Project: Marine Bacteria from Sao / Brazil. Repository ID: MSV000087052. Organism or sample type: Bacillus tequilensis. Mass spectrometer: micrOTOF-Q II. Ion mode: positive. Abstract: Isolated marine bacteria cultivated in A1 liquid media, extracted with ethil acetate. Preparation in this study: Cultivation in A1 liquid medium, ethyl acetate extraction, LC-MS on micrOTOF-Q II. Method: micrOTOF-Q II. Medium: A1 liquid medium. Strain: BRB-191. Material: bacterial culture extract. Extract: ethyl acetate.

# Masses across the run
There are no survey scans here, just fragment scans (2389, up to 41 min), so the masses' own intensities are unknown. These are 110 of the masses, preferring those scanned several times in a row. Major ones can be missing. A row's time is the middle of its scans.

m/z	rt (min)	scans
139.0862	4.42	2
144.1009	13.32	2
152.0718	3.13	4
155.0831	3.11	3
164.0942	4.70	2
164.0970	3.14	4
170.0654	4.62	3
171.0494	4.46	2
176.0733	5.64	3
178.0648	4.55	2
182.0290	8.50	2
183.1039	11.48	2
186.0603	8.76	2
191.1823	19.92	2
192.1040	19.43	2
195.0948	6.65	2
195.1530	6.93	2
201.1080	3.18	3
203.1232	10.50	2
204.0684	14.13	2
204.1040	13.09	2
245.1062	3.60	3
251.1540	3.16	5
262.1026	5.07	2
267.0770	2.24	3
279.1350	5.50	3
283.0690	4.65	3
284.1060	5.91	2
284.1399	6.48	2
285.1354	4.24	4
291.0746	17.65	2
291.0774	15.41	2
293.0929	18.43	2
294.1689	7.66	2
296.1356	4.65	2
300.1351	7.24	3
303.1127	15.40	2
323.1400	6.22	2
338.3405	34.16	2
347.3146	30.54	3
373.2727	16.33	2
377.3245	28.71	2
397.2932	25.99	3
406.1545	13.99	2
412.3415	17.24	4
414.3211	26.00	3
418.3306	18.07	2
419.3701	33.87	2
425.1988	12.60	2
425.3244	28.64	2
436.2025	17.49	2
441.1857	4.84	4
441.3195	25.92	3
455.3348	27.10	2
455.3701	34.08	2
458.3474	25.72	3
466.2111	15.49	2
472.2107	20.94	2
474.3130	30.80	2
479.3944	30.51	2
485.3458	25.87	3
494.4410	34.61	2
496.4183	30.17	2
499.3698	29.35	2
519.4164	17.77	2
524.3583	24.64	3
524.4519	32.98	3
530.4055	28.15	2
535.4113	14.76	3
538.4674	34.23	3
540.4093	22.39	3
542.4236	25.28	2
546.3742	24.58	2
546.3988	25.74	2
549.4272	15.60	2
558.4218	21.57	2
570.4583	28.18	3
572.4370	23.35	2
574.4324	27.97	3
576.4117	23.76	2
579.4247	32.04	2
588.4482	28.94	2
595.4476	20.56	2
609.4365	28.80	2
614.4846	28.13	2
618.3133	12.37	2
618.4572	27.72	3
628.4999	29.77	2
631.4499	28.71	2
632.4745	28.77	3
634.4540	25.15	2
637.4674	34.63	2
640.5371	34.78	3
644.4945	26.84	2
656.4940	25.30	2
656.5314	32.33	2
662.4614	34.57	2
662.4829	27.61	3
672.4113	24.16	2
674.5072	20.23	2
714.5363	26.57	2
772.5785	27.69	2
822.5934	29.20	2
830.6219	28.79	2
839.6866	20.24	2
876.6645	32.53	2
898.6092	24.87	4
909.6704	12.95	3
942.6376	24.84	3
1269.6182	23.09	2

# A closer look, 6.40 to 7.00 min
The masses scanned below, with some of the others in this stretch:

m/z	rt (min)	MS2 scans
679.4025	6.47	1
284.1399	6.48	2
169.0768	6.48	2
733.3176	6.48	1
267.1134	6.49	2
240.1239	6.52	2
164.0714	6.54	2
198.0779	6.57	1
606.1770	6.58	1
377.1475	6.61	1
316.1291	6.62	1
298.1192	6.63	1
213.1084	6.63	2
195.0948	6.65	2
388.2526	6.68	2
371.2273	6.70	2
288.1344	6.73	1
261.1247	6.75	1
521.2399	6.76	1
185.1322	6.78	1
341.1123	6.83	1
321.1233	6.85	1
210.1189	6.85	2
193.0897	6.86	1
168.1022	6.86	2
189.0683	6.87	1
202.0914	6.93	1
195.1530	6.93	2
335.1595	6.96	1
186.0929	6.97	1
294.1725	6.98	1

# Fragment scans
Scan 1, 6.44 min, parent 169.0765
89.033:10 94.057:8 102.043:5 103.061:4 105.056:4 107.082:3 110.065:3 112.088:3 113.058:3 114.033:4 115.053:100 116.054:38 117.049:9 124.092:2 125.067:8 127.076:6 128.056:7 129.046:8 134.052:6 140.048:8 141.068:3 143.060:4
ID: Assigned ions: 143.060 C9H7N2+, 140.048 C10H6N+, 129.046 C8H5N2+, 115.053 C9H7+. Likely formula C11H8N2 ([M+H]+, ion C11H9N2+). (p = 0.83).
Structure candidates for C11H8N2 [M+H]+, most likely first: 0.06 Norharman, c1ccc2c(c1)[nH]c1cnccc12 | 0.05 Carboline, c1ccc2c(c1)[nH]c1ncccc12 | 0.89 something else

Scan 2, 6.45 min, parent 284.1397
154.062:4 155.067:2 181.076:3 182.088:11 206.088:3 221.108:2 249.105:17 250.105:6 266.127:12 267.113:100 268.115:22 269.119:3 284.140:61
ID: Reads as metal adduct ion. (p = 0.69)

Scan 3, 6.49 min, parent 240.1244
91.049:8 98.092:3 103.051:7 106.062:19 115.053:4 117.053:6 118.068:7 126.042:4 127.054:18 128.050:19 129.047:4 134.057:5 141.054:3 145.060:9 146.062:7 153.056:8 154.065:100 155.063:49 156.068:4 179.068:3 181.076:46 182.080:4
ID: Small ions: 117.053 C5H9O3+.

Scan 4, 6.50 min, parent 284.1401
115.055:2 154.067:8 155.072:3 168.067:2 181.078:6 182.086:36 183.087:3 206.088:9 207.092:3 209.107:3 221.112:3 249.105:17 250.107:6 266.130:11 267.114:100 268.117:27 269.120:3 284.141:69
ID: Neutral losses: H2O to 266.130. Candidate ion formulas, none certain: C11H23N3NaO2S+, score 0.33.

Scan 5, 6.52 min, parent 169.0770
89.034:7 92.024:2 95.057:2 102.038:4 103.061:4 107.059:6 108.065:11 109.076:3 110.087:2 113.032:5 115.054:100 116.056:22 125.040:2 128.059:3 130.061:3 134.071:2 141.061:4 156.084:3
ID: Likely formula C11H8N2 ([M+H]+, ion C11H9N2+). A better scan would help confirm this. (p = 0.84)

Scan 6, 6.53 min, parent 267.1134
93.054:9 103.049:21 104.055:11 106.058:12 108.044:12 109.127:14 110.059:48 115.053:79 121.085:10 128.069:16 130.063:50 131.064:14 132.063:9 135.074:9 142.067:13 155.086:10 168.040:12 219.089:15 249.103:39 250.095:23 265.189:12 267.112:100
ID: Neutral losses: H2O to 249.103. Assigned ions: 249.103 C16H13N2O+, 130.063 C9H8N+, 115.053 C9H7+, 110.059 C6H8NO+. Best ion formula, uncertain: C16H15N2O2+. (p = 0.63).
Structure candidates for C16H14N2O2 [M+H]+, most likely first: 0.20 O=C(NN=CC=Cc1ccccc1)c1ccccc1O | 0.03 O=C(NN=CC=Cc1ccccc1)c1ccc(O)cc1 | 0.77 something else

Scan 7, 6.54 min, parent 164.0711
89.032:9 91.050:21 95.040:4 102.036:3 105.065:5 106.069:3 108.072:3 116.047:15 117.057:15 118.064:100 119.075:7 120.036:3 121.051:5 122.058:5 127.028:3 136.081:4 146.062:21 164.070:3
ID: Neutral losses: CH2O2 to 118.064. Candidate ion formulas, none certain: C9H10NO2+, score 0.93. If right, neutral C9H9NO2, [M+H]+. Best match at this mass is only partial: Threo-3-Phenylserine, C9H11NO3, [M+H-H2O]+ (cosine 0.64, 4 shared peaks).

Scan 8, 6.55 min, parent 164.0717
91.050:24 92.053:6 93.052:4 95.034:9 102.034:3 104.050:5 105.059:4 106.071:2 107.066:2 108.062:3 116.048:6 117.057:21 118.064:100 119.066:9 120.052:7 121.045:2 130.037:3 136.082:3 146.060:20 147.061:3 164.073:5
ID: Neutral losses: H2O to 146.060. Candidate ion formulas, none certain: C9H10NO2+, score 0.91. If right, neutral C9H9NO2, [M+H]+. If C9H10NO2+: fragments: 146.060 C9H8NO+, 118.064 C8H8N+. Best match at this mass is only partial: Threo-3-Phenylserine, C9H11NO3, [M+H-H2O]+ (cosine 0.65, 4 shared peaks).

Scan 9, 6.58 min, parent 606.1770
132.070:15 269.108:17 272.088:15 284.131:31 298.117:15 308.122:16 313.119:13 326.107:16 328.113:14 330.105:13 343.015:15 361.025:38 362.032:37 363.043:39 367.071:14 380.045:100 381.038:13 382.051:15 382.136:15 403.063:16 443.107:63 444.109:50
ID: Candidate ion formulas, none certain: C21H37NO17P+, score 0.09.

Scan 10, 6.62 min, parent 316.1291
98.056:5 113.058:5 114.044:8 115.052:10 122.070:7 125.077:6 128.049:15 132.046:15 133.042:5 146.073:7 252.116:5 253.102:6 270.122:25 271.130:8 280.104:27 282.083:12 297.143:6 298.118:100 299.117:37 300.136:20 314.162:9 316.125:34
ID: Neutral losses: H2O to 298.118, CH2O2 to 270.122. Fragments: 298.118 C16H16N3O3+, 280.104 C16H14N3O2+. Likely formula C16H17N3O4 ([M+H]+, ion C16H18N3O4+). (p = 0.89)

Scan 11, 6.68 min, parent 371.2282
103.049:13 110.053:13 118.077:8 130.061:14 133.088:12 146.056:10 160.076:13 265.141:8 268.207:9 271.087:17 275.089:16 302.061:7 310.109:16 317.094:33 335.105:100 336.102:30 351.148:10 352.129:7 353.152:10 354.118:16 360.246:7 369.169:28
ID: No confident match or formula.

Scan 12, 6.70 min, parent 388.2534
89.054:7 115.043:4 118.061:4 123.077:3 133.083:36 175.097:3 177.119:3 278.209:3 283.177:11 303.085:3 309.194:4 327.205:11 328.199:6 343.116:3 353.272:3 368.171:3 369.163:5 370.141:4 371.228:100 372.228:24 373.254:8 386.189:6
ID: Candidate ion formulas, none certain: C20H35N3NaO3+, score 0.15.

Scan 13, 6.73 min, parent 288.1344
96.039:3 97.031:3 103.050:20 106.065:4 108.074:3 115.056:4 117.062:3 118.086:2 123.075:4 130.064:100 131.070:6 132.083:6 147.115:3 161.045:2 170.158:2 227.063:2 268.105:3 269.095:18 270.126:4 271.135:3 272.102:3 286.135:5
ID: Assigned ions: 130.064 C9H8N+, 103.050 C3H7N2O2+. Best ion formula, uncertain: C15H18N3O3+. (p = 0.60)

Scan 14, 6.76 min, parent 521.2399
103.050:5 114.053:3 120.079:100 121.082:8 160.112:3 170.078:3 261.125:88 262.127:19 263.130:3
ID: Fragment formulas: 120.079 C8H10N+, 103.050 C3H7N2O2+. Ion formula C28H33N4O6+; adduct and structure open. (p = 0.98) Likely class: Carboxylic acids and derivatives.

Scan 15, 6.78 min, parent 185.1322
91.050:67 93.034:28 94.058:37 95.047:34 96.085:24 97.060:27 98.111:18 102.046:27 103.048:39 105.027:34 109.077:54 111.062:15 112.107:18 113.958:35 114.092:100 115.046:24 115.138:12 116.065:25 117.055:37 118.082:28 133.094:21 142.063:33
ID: No confident match or formula.

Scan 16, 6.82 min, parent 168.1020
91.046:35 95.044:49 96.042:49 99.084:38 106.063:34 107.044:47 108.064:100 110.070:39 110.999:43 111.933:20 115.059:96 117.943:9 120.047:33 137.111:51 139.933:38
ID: Best ion formula, uncertain: C9H14NO2+. Much of the strong signal is not assigned to this ion.

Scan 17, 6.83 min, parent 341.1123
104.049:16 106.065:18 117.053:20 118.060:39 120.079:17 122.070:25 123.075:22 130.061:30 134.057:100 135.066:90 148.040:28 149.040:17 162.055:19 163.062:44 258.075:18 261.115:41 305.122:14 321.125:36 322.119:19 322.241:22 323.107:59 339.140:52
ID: Small ions: 117.053 C5H9O3+, 106.065 C7H8N+.

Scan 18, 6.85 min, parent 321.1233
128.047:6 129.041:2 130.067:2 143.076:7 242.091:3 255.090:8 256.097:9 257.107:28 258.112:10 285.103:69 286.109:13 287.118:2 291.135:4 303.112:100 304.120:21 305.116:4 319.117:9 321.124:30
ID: Neutral losses: H2O to 303.112, 2 H2O to 285.103, CH2O2 + H2O to 257.107. Fragment formulas: 303.112 C19H15N2O2+, 285.103 C19H13N2O+, 257.107 C18H13N2+. Likely formula C19H16N2O3 ([M+H]+, ion C19H17N2O3+). (p = 0.74)

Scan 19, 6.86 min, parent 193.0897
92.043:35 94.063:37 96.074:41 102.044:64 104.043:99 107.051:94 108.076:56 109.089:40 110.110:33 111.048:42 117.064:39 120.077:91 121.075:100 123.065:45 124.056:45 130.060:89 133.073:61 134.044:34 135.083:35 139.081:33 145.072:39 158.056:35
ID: Small ions: 117.064 C4H9N2O2+.

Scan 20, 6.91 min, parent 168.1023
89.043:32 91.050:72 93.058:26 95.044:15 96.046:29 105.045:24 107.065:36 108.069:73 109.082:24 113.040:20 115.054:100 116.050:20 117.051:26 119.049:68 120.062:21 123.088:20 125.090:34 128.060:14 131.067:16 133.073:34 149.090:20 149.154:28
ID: Likely formula C9H13NO2 ([M+H]+, ion C9H14NO2+). Much of the strong signal is not assigned to this ion.

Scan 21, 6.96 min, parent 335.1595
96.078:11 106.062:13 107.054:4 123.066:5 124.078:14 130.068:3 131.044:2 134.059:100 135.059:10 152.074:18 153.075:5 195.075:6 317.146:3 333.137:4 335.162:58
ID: Assigned product ions: 195.075 C9H11N2O3+, 134.059 C8H8NO+, 123.066 C4H11O4+. Likely formula C17H22N2O5 ([M+H]+, ion C17H23N2O5+). (p = 0.70)

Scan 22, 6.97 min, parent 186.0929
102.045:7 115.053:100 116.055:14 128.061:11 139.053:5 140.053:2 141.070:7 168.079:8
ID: Best ion formula, uncertain: C12H12NO+. (p = 0.79)

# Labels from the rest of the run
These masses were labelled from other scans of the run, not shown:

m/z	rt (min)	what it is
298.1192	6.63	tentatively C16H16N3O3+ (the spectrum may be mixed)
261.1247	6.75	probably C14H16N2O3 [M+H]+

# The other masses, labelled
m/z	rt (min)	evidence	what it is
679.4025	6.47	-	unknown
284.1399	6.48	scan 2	probably a metal adduct ion
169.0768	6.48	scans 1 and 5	probably C11H8N2 [M+H]+
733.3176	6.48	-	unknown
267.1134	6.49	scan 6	tentatively C16H15N2O2+
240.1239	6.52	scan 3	unknown
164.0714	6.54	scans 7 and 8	unknown
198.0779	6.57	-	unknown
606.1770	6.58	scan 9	unknown
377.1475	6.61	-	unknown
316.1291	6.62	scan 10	probably C16H17N3O4 [M+H]+
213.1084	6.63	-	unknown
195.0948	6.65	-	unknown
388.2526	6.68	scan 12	unknown
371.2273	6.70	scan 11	unknown
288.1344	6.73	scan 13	tentatively C15H18N3O3+
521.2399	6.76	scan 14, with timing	probably [2M+H]+ of the molecule that gives 261.1247 (C14H16N2O3)
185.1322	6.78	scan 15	unknown
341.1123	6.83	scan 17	unknown
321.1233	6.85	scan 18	probably C19H16N2O3 [M+H]+
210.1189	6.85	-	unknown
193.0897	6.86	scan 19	unknown
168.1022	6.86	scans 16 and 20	probably C9H13NO2 [M+H]+ (the spectrum may be mixed)
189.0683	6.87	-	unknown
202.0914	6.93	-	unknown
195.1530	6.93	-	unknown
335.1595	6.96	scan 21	probably C17H22N2O5 [M+H]+
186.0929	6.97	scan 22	tentatively C12H12NO+
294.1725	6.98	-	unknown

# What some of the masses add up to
- At 6.75 min, 2 masses probably come from one molecule, C14H16N2O3: 261.1247 [M+H]+ and 521.2399 [2M+H]+.